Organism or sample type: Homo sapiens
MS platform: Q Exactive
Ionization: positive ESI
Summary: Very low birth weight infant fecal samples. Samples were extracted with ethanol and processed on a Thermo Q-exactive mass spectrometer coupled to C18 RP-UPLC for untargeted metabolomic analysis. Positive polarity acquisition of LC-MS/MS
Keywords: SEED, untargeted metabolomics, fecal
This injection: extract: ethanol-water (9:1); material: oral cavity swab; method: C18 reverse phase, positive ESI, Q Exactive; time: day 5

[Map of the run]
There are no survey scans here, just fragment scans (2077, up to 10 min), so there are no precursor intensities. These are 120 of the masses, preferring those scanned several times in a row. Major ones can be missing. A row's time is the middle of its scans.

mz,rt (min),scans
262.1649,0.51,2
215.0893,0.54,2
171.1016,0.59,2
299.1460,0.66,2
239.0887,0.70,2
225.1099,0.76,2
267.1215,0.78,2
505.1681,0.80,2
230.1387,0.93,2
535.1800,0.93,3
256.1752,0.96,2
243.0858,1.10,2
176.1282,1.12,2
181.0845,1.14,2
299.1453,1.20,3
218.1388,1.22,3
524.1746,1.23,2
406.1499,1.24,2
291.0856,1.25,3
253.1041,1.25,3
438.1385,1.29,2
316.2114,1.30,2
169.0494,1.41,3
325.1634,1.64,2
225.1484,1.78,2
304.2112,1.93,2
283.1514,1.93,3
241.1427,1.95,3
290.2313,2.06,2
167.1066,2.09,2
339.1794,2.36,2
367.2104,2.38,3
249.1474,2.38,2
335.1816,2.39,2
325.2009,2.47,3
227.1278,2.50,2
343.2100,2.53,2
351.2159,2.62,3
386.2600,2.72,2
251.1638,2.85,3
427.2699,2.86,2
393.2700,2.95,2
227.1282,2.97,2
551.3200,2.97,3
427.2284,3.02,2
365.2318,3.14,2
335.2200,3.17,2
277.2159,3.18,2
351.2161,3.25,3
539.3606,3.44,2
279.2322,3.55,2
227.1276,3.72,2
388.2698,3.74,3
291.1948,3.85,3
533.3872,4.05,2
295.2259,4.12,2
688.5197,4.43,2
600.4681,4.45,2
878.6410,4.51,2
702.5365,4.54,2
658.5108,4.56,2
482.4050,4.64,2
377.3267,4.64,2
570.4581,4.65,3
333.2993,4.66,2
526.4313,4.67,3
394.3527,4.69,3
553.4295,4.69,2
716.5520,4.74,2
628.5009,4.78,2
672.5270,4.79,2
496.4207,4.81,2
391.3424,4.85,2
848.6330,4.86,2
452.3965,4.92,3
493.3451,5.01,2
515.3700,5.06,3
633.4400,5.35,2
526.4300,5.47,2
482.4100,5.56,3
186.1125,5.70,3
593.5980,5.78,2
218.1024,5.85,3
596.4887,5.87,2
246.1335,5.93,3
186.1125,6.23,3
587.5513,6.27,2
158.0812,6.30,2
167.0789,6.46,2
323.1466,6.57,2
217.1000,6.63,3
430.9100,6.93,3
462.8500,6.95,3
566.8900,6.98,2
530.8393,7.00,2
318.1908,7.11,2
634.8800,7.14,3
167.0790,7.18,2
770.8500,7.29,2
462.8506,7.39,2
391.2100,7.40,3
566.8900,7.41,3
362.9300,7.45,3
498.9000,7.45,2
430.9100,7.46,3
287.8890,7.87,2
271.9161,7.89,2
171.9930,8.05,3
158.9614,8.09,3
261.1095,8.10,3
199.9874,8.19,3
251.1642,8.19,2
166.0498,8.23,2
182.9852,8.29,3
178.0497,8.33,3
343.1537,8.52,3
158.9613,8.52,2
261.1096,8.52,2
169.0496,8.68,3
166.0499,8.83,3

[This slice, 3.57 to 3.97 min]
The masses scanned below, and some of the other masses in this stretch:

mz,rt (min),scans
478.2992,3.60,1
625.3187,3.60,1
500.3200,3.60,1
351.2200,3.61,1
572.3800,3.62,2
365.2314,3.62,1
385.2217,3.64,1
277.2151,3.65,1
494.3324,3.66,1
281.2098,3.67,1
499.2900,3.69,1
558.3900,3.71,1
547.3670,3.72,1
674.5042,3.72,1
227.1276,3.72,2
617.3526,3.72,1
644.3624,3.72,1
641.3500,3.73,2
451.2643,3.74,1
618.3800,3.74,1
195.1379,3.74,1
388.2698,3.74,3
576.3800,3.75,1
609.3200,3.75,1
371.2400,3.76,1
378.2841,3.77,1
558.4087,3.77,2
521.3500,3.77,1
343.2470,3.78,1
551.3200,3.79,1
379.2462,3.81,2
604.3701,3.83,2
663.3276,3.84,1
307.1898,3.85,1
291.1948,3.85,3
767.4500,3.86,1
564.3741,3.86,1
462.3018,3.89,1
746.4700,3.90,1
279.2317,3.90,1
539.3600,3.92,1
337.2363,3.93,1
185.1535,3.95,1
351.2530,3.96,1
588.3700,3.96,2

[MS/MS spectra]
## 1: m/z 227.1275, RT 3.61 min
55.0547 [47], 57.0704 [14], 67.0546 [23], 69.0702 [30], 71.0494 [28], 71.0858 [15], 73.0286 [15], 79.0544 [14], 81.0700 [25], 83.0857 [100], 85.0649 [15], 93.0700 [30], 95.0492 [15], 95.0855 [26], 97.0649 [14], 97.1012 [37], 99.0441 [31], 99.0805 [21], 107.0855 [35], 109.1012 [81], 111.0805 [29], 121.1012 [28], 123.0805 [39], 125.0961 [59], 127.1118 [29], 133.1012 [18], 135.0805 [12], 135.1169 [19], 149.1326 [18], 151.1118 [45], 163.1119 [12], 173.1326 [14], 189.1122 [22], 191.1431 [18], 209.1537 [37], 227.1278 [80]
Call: C12H19O4+; most likely C12H18O4 as [M+H]+. No structure assigned.
Annotated peaks: 55.0547 C4H7+ | 57.0704 C4H9+ | 67.0546 C5H7+ | 69.0702 C5H9+ | 71.0494 C4H7O+ | 71.0858 C5H11+ | 73.0286 C3H5O2+ | 79.0544 C6H7+ | 81.0700 C6H9+ | 83.0857 C6H11+ | 85.0649 C5H9O+ | 93.0700 C7H9+ | 95.0492 C6H7O+ | 95.0855 C7H11+ | 97.0649 C6H9O+ | 97.1012 C7H13+ | 99.0441 C5H7O2+ | 99.0805 C6H11O+ | 107.0855 C8H11+ | 109.1012 C8H13+ | 111.0805 C7H11O+ | 127.1118 C8H15O+ | 135.1169 C10H15+ (C2H4O4 lost) | 149.1326 C11H17+ (CH2O4 lost) | 151.1118 C10H15O+ (C2H4O3 lost) | 163.1119 C11H15O+ (CH2O2 + H2O lost) | 189.1122 C9H17O4+ (C3H2 lost) | 227.1278 C12H19O4+ (precursor)

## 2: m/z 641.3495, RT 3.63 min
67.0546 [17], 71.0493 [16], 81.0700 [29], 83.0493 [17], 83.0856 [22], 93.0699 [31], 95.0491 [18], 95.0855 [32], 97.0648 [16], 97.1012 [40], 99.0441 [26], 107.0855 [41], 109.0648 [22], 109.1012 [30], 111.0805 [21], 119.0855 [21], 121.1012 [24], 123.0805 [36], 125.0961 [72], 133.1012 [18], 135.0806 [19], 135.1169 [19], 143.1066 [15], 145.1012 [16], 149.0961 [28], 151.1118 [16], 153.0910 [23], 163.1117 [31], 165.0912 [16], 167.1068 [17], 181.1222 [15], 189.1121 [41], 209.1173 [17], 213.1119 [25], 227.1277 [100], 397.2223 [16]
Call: By mass alone: 151.1118 C10H15O+, 145.1012 C11H13+, 135.1169 C10H15+, 119.0855 C9H11+, 111.0805 C7H11O+, 109.1012 C8H13+, 107.0855 C8H11+, 99.0441 C5H7O2+, 97.1012 C7H13+, 97.0648 C6H9O+, 95.0855 C7H11+, 95.0491 C6H7O+, 93.0699 C7H9+, 83.0856 C6H11+, 83.0493 C5H7O+, 81.0700 C6H9+, 71.0493 C4H7O+, 67.0546 C5H7+. Ranked ion formulas (unconfirmed): C28H53N2O14+ 0.10; C33H53O12+ 0.09.

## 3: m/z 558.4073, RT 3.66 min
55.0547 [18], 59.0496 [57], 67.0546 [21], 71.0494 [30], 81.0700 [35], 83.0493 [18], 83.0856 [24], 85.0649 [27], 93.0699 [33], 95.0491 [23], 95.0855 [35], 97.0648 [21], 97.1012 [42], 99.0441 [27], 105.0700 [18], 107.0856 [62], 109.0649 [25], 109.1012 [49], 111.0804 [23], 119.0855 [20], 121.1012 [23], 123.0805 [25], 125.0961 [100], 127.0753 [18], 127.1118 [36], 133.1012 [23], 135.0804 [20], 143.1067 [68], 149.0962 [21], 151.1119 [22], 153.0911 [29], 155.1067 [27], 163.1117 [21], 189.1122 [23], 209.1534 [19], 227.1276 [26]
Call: By mass alone: 155.1067 C9H15O2+, 151.1119 C10H15O+, 143.1067 C8H15O2+, 127.1118 C8H15O+, 119.0855 C9H11+, 109.1012 C8H13+, 109.0649 C7H9O+, 107.0856 C8H11+, 105.0700 C8H9+, 99.0441 C5H7O2+, 97.1012 C7H13+, 97.0648 C6H9O+, 95.0855 C7H11+, 93.0699 C7H9+, 85.0649 C5H9O+, 83.0856 C6H11+, 83.0493 C5H7O+, 81.0700 C6H9+, 71.0494 C4H7O+, 67.0546 C5H7+, 59.0496 C3H7O+, 55.0547 C4H7+.

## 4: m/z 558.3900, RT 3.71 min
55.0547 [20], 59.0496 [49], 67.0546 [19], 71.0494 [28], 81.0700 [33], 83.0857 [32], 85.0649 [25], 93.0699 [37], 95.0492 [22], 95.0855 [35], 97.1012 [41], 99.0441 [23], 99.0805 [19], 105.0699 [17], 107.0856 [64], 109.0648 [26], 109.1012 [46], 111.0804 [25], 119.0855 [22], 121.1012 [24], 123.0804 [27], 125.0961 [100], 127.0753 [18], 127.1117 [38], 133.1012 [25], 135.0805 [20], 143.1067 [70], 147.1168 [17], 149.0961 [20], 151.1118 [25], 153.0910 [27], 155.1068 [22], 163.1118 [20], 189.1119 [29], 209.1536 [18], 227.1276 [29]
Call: By mass alone: 163.1118 C11H15O+, 155.1068 C9H15O2+, 151.1118 C10H15O+, 147.1168 C11H15+, 143.1067 C8H15O2+, 127.1117 C8H15O+, 127.0753 C7H11O2+, 119.0855 C9H11+, 111.0804 C7H11O+, 109.1012 C8H13+, 109.0648 C7H9O+, 107.0856 C8H11+, 105.0699 C8H9+, 99.0805 C6H11O+, 99.0441 C5H7O2+, 97.1012 C7H13+, 95.0855 C7H11+, 95.0492 C6H7O+, 93.0699 C7H9+, 85.0649 C5H9O+, 83.0857 C6H11+, 81.0700 C6H9+, 71.0494 C4H7O+, 67.0546 C5H7+, 59.0496 C3H7O+, 55.0547 C4H7+. Ranked ion formulas (unconfirmed): C30H57NO6P+ 0.38; C32H52N3O5+ 0.11.

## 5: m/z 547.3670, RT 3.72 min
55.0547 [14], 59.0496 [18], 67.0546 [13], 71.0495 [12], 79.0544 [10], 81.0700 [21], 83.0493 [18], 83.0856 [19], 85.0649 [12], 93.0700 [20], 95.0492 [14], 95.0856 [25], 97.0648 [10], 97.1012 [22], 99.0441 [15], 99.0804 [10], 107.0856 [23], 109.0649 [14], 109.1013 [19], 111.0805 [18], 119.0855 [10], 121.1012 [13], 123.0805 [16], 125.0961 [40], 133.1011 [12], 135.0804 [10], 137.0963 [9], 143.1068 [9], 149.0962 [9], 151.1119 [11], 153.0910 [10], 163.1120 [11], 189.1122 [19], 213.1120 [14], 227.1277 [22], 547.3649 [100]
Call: By mass alone: 163.1120 C11H15O+, 151.1119 C10H15O+, 143.1068 C8H15O2+, 137.0963 C9H13O+, 119.0855 C9H11+, 111.0805 C7H11O+, 109.1013 C8H13+, 109.0649 C7H9O+, 107.0856 C8H11+, 99.0804 C6H11O+, 99.0441 C5H7O2+, 97.1012 C7H13+, 97.0648 C6H9O+, 95.0856 C7H11+, 95.0492 C6H7O+, 93.0700 C7H9+, 85.0649 C5H9O+, 83.0856 C6H11+, 83.0493 C5H7O+, 81.0700 C6H9+, 79.0544 C6H7+, 71.0495 C4H7O+, 67.0546 C5H7+, 59.0496 C3H7O+, 55.0547 C4H7+. Ranked ion formulas (unconfirmed): C29H55O7S+ 0.09.

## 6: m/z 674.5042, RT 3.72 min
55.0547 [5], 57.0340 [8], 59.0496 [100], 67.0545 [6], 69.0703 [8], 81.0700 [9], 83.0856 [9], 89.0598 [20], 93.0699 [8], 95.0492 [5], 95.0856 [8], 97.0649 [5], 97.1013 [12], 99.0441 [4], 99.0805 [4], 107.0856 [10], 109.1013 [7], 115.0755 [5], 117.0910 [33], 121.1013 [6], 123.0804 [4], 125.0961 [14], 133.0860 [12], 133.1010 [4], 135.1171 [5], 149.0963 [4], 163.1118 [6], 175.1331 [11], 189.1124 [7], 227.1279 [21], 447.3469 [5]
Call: [M+NH4]+ of C33H68O12, probably PPG (11), CC(O)COC(C)COC(C)COC(C)COC(C)COC(C)COC(C)COC(C)COC(C)COC(C)COC(C)CO. Class: Organooxygen compounds. A better scan would help confirm this.
Annotated peaks: 55.0547 C4H7+ | 57.0340 C3H5O+ | 59.0496 C3H7O+ | 67.0545 C5H7+ | 69.0703 C5H9+ | 81.0700 C6H9+ | 83.0856 C6H11+ | 89.0598 C4H9O2+ | 93.0699 C7H9+ | 95.0492 C6H7O+ | 95.0856 C7H11+ | 97.0649 C6H9O+ | 97.1013 C7H13+ | 99.0441 C5H7O2+ | 99.0805 C6H11O+ | 107.0856 C8H11+ | 109.1013 C8H13+ | 115.0755 C6H11O2+ | 117.0910 C6H13O2+ | 135.1171 C10H15+ | 163.1118 C11H15O+ | 175.1331 C9H19O3+ | 189.1124 C9H17O4+ | 227.1279 C12H19O4+
Possible structures for C33H68O12 [M+NH4]+ (probability): 82% PPG (11), CC(O)COC(C)COC(C)COC(C)COC(C)COC(C)COC(C)COC(C)COC(C)COC(C)COC(C)CO | 18% none of these

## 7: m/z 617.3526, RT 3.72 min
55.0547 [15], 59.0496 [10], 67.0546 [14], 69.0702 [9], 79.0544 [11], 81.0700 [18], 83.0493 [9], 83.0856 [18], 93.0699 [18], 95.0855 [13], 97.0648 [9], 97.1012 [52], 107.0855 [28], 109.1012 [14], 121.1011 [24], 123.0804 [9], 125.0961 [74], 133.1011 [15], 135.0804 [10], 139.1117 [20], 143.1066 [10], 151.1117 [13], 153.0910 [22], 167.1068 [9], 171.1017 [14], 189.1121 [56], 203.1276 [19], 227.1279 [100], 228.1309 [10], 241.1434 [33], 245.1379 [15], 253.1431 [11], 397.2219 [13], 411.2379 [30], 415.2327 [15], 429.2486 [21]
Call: Ion formula probably C31H53O12+.
Annotated peaks: 55.0547 C4H7+ | 59.0496 C3H7O+ | 67.0546 C5H7+ | 69.0702 C5H9+ | 79.0544 C6H7+ | 81.0700 C6H9+ | 83.0493 C5H7O+ | 83.0856 C6H11+ | 93.0699 C7H9+ | 95.0855 C7H11+ | 97.0648 C6H9O+ | 97.1012 C7H13+ | 107.0855 C8H11+ | 109.1012 C8H13+ | 139.1117 C9H15O+ | 143.1066 C8H15O2+ | 151.1117 C10H15O+ | 153.0910 C9H13O2+ | 167.1068 C10H15O2+ | 171.1017 C9H15O3+ | 189.1121 C9H17O4+ | 203.1276 C10H19O4+ | 227.1279 C12H19O4+ | 241.1434 C13H21O4+ | 245.1379 C12H21O5+ | 253.1431 C14H21O4+ | 397.2219 C21H33O7+ | 411.2379 C22H35O7+ | 415.2327 C21H35O8+ | 429.2486 C22H37O8+

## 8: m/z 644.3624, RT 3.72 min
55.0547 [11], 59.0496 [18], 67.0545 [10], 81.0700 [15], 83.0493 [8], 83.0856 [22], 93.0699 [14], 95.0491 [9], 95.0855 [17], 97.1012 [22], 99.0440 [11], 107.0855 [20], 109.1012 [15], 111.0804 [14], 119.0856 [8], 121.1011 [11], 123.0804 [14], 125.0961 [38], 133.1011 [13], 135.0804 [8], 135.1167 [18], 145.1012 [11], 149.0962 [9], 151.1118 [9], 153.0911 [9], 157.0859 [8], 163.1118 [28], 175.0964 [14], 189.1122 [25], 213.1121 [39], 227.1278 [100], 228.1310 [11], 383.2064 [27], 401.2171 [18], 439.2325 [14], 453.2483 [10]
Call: By mass alone: 163.1118 C11H15O+, 151.1118 C10H15O+, 145.1012 C11H13+, 135.1167 C10H15+, 119.0856 C9H11+, 109.1012 C8H13+, 107.0855 C8H11+, 97.1012 C7H13+, 95.0855 C7H11+, 93.0699 C7H9+, 83.0856 C6H11+, 83.0493 C5H7O+, 81.0700 C6H9+, 67.0545 C5H7+, 59.0496 C3H7O+, 55.0547 C4H7+. Ranked ion formulas (unconfirmed): C32H54NO12+ 0.46.

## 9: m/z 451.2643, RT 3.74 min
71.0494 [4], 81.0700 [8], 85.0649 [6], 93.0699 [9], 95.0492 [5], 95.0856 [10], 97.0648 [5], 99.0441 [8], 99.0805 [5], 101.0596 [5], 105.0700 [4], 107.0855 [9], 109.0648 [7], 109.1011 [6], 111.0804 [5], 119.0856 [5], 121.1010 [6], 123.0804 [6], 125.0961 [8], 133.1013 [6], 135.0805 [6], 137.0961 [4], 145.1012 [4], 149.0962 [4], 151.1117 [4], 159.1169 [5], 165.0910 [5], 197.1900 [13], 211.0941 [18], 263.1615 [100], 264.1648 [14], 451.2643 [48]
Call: By mass alone: 119.0856 C9H11+, 109.1011 C8H13+, 109.0648 C7H9O+, 107.0855 C8H11+, 99.0805 C6H11O+, 99.0441 C5H7O2+, 95.0856 C7H11+, 95.0492 C6H7O+, 93.0699 C7H9+, 85.0649 C5H9O+, 81.0700 C6H9+.

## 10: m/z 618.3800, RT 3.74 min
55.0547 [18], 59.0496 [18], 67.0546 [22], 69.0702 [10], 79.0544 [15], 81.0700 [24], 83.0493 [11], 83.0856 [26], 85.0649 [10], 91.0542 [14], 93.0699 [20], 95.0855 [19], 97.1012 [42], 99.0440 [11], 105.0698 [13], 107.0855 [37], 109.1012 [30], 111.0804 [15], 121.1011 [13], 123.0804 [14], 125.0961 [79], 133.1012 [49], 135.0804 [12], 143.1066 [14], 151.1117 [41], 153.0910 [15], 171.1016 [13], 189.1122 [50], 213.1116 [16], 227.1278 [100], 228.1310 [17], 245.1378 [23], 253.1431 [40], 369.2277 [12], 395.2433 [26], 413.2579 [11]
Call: By mass alone: 151.1117 C10H15O+, 143.1066 C8H15O2+, 109.1012 C8H13+, 107.0855 C8H11+, 105.0698 C8H9+, 97.1012 C7H13+, 95.0855 C7H11+, 93.0699 C7H9+, 91.0542 C7H7+, 85.0649 C5H9O+, 83.0856 C6H11+, 83.0493 C5H7O+, 81.0700 C6H9+, 79.0544 C6H7+, 69.0702 C5H9+, 67.0546 C5H7+, 59.0496 C3H7O+, 55.0547 C4H7+. Ranked ion formulas (unconfirmed): C38H52NO6+ 0.23.

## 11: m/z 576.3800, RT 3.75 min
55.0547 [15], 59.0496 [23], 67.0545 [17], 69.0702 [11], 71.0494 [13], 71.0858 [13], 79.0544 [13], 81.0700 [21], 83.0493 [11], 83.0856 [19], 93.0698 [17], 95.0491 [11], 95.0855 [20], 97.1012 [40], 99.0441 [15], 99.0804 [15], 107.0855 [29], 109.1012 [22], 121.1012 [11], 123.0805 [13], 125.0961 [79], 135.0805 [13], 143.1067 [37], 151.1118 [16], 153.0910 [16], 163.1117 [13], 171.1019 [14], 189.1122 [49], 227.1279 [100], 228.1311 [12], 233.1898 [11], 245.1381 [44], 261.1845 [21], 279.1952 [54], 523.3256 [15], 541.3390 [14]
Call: By mass alone: 171.1019 C9H15O3+, 151.1118 C10H15O+, 143.1067 C8H15O2+, 109.1012 C8H13+, 107.0855 C8H11+, 99.0804 C6H11O+, 99.0441 C5H7O2+, 97.1012 C7H13+, 95.0855 C7H11+, 95.0491 C6H7O+, 93.0698 C7H9+, 83.0856 C6H11+, 83.0493 C5H7O+, 81.0700 C6H9+, 79.0544 C6H7+, 71.0858 C5H11+, 71.0494 C4H7O+, 69.0702 C5H9+, 67.0545 C5H7+, 59.0496 C3H7O+, 55.0547 C4H7+. Ranked ion formulas (unconfirmed): C33H55NO5P+ 0.22.

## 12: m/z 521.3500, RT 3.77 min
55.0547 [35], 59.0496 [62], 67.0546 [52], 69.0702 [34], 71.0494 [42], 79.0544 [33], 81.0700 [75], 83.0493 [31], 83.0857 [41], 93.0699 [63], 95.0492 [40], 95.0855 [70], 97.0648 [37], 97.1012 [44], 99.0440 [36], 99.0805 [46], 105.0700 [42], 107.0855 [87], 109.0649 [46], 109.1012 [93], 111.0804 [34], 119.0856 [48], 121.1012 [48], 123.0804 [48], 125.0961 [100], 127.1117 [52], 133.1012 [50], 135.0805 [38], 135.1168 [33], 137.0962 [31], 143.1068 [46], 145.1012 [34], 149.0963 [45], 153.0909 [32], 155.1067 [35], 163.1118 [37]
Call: By mass alone: 163.1118 C11H15O+, 155.1067 C9H15O2+, 145.1012 C11H13+, 143.1068 C8H15O2+, 137.0962 C9H13O+, 135.1168 C10H15+, 119.0856 C9H11+, 109.1012 C8H13+, 109.0649 C7H9O+, 107.0855 C8H11+, 105.0700 C8H9+, 99.0805 C6H11O+, 99.0440 C5H7O2+, 97.1012 C7H13+, 97.0648 C6H9O+, 95.0855 C7H11+, 95.0492 C6H7O+, 93.0699 C7H9+, 83.0857 C6H11+, 83.0493 C5H7O+, 81.0700 C6H9+, 79.0544 C6H7+, 71.0494 C4H7O+, 69.0702 C5H9+, 67.0546 C5H7+, 59.0496 C3H7O+, 55.0547 C4H7+. Ranked ion formulas (unconfirmed): C27H53O7S+ 0.19. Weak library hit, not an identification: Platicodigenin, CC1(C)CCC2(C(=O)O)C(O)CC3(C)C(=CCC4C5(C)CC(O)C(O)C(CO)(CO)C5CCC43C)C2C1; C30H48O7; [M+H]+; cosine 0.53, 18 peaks.

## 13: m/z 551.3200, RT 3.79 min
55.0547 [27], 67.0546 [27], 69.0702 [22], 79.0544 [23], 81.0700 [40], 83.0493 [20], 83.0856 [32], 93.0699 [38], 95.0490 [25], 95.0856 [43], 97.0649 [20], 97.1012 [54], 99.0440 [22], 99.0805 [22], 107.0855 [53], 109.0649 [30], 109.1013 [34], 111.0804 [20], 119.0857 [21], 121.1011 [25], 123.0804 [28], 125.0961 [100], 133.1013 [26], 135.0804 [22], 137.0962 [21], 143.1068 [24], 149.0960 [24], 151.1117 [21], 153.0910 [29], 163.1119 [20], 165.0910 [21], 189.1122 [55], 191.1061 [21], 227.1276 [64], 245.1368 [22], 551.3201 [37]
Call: Ranked ion formulas (unconfirmed): C30H47O9+ 0.63. If C30H47O9+: peaks explained: 227.1276 C12H19O4+, 191.1061 C12H15O2+, 189.1122 C9H17O4+, 165.0910 C10H13O2+, 163.1119 C11H15O+, 153.0910 C9H13O2+, 151.1117 C10H15O+, 143.1068 C8H15O2+, 137.0962 C9H13O+, 119.0857 C9H11+, 111.0804 C7H11O+, 109.1013 C8H13+, 109.0649 C7H9O+, 107.0855 C8H11+, 99.0805 C6H11O+, 99.0440 C5H7O2+, 97.1012 C7H13+, 97.0649 C6H9O+, 95.0856 C7H11+, 95.0490 C6H7O+, 93.0699 C7H9+, 83.0856 C6H11+, 83.0493 C5H7O+, 81.0700 C6H9+, 79.0544 C6H7+, 69.0702 C5H9+, 67.0546 C5H7+, 55.0547 C4H7+.

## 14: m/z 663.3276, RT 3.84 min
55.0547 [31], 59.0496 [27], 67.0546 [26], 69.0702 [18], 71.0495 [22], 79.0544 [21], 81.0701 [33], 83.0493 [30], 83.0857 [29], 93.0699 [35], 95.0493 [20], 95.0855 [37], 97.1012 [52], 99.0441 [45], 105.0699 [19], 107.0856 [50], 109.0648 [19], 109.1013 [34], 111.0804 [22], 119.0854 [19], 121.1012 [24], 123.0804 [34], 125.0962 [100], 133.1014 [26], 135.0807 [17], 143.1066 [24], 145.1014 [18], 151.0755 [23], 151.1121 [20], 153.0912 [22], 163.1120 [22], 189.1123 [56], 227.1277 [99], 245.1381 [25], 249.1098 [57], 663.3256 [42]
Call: By mass alone: 163.1120 C11H15O+, 151.1121 C10H15O+, 145.1014 C11H13+, 119.0854 C9H11+, 111.0804 C7H11O+, 109.1013 C8H13+, 107.0856 C8H11+, 105.0699 C8H9+, 99.0441 C5H7O2+, 97.1012 C7H13+, 95.0855 C7H11+, 95.0493 C6H7O+, 93.0699 C7H9+, 83.0857 C6H11+, 83.0493 C5H7O+, 81.0701 C6H9+, 79.0544 C6H7+, 71.0495 C4H7O+, 69.0702 C5H9+, 67.0546 C5H7+, 59.0496 C3H7O+, 55.0547 C4H7+.

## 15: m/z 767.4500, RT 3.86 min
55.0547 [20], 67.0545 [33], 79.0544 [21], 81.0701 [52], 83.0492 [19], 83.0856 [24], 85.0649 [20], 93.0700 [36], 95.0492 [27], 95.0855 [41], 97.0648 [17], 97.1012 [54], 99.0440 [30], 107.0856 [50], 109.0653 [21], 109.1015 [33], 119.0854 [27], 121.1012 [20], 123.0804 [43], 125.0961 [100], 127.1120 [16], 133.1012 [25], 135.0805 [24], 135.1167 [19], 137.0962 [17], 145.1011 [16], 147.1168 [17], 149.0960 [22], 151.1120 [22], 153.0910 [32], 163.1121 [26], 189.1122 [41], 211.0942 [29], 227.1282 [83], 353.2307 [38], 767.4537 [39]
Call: Ion formula probably C39H68NaO13+. This ion alone may not settle the call.
Annotated peaks: 55.0547 C4H7+ | 67.0545 C5H7+ | 79.0544 C6H7+ | 81.0701 C6H9+ | 83.0492 C5H7O+ | 83.0856 C6H11+ | 85.0649 C5H9O+ | 93.0700 C7H9+ | 95.0492 C6H7O+ | 95.0855 C7H11+ | 97.0648 C6H9O+ | 97.1012 C7H13+ | 99.0440 C5H7O2+ | 107.0856 C8H11+ | 109.0653 C7H9O+ | 109.1015 C8H13+ | 119.0854 C9H11+ | 127.1120 C8H15O+ | 135.1167 C10H15+ | 137.0962 C9H13O+ | 145.1011 C11H13+ | 147.1168 C11H15+ | 151.1120 C10H15O+ | 153.0910 C9H13O2+ | 163.1121 C11H15O+ | 189.1122 C9H17O4+ | 211.0942 C9H16NaO4+ | 227.1282 C12H19O4+ | 767.4537 C39H68NaO13+ (precursor)

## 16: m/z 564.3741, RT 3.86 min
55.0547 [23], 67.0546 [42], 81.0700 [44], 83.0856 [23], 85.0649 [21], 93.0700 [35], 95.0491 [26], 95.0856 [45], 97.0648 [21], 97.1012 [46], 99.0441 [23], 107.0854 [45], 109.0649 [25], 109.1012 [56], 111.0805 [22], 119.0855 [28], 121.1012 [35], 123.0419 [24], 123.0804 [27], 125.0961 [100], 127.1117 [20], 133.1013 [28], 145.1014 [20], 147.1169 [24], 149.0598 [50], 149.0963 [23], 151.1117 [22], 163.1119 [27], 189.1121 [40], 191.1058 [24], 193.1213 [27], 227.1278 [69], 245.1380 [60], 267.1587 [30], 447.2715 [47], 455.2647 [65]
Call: Ion formula probably C28H54NO10+. This ion alone may not settle the call.
Annotated peaks: 55.0547 C4H7+ | 67.0546 C5H7+ | 81.0700 C6H9+ | 83.0856 C6H11+ | 85.0649 C5H9O+ | 93.0700 C7H9+ | 95.0491 C6H7O+ | 95.0856 C7H11+ | 97.0648 C6H9O+ | 97.1012 C7H13+ | 99.0441 C5H7O2+ | 107.0854 C8H11+ | 109.0649 C7H9O+ | 109.1012 C8H13+ | 111.0805 C7H11O+ | 119.0855 C9H11+ | 127.1117 C8H15O+ | 145.1014 C11H13+ | 147.1169 C11H15+ | 149.0598 C9H9O2+ | 151.1117 C10H15O+ | 163.1119 C11H15O+ | 189.1121 C9H17O4+ | 191.1058 C12H15O2+ | 193.1213 C12H17O2+ | 227.1278 C12H19O4+ | 245.1380 C12H21O5+ | 267.1587 C15H23O4+

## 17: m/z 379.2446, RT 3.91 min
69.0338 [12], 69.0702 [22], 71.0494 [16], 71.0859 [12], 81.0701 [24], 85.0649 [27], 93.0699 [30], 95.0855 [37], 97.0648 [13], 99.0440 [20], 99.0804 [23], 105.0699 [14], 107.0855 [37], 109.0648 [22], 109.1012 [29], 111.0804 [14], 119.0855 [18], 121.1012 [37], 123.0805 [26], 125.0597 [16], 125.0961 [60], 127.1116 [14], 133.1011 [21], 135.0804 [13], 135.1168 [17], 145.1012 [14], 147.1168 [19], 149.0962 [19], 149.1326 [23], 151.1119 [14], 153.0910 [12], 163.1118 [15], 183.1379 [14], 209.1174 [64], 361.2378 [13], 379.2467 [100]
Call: By mass alone: 163.1118 C11H15O+, 151.1119 C10H15O+, 149.1326 C11H17+, 147.1168 C11H15+, 145.1012 C11H13+, 135.1168 C10H15+, 125.0597 C7H9O2+, 119.0855 C9H11+, 109.1012 C8H13+, 107.0855 C8H11+, 105.0699 C8H9+, 99.0804 C6H11O+, 99.0440 C5H7O2+, 97.0648 C6H9O+, 95.0855 C7H11+, 93.0699 C7H9+, 85.0649 C5H9O+, 81.0701 C6H9+, 71.0859 C5H11+, 71.0494 C4H7O+, 69.0702 C5H9+, 69.0338 C4H5O+. Ranked ion formulas (unconfirmed): C17H35N2O7+ 0.38; C20H36NaO5+ 0.12.

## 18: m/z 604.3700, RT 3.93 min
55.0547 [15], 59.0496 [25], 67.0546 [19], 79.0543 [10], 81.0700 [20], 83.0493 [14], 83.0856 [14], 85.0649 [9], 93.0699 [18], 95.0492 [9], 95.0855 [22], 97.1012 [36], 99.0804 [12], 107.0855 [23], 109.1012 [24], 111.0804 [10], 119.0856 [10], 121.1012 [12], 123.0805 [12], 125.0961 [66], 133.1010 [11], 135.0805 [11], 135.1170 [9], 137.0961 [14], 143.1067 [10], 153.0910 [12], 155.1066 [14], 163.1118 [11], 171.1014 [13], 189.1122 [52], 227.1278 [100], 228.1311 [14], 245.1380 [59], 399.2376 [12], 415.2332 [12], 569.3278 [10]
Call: Ion formula probably C30H54NO11+.
Annotated peaks: 55.0547 C4H7+ | 59.0496 C3H7O+ | 67.0546 C5H7+ | 79.0543 C6H7+ | 81.0700 C6H9+ | 83.0493 C5H7O+ | 83.0856 C6H11+ | 85.0649 C5H9O+ | 93.0699 C7H9+ | 95.0492 C6H7O+ | 95.0855 C7H11+ | 97.1012 C7H13+ | 99.0804 C6H11O+ | 107.0855 C8H11+ | 109.1012 C8H13+ | 111.0804 C7H11O+ | 119.0856 C9H11+ | 135.1170 C10H15+ | 137.0961 C9H13O+ | 143.1067 C8H15O2+ | 153.0910 C9H13O2+ | 155.1066 C9H15O2+ | 163.1118 C11H15O+ | 171.1014 C9H15O3+ | 189.1122 C9H17O4+ | 227.1278 C12H19O4+ | 245.1380 C12H21O5+ | 399.2376 C21H35O7+ | 415.2332 C21H35O8+

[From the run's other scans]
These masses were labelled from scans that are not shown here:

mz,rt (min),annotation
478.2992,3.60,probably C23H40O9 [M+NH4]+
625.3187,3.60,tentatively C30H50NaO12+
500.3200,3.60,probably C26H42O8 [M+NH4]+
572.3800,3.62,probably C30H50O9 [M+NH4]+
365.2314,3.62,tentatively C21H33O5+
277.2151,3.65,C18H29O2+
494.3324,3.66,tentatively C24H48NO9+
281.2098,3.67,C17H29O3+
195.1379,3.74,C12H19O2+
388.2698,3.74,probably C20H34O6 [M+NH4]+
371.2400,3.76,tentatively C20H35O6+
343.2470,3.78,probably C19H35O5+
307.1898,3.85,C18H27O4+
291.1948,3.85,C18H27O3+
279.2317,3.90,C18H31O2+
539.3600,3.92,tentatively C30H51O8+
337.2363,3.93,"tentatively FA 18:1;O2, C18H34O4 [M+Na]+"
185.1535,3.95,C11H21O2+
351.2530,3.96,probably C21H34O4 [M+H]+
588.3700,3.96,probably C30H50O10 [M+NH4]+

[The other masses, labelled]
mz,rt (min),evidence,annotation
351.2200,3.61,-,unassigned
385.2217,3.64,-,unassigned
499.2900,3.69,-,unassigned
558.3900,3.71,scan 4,unassigned
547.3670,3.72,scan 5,unassigned
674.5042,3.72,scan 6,"likely PPG (11), C33H68O12 [M+NH4]+, usually a lab contaminant"
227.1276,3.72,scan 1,probably C12H18O4 [M+H]+
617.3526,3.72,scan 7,tentatively C31H53O12+
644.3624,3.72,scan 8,unassigned
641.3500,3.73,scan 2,unassigned
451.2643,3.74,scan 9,unassigned
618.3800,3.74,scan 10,unassigned
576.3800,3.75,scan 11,unassigned
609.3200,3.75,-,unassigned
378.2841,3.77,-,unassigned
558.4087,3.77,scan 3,unassigned
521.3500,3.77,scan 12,unassigned
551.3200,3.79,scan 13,unassigned
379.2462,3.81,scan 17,unassigned
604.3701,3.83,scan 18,tentatively C30H54NO11+
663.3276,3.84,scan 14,unassigned
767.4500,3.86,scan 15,tentatively C39H68NaO13+
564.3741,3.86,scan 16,tentatively C28H54NO10+
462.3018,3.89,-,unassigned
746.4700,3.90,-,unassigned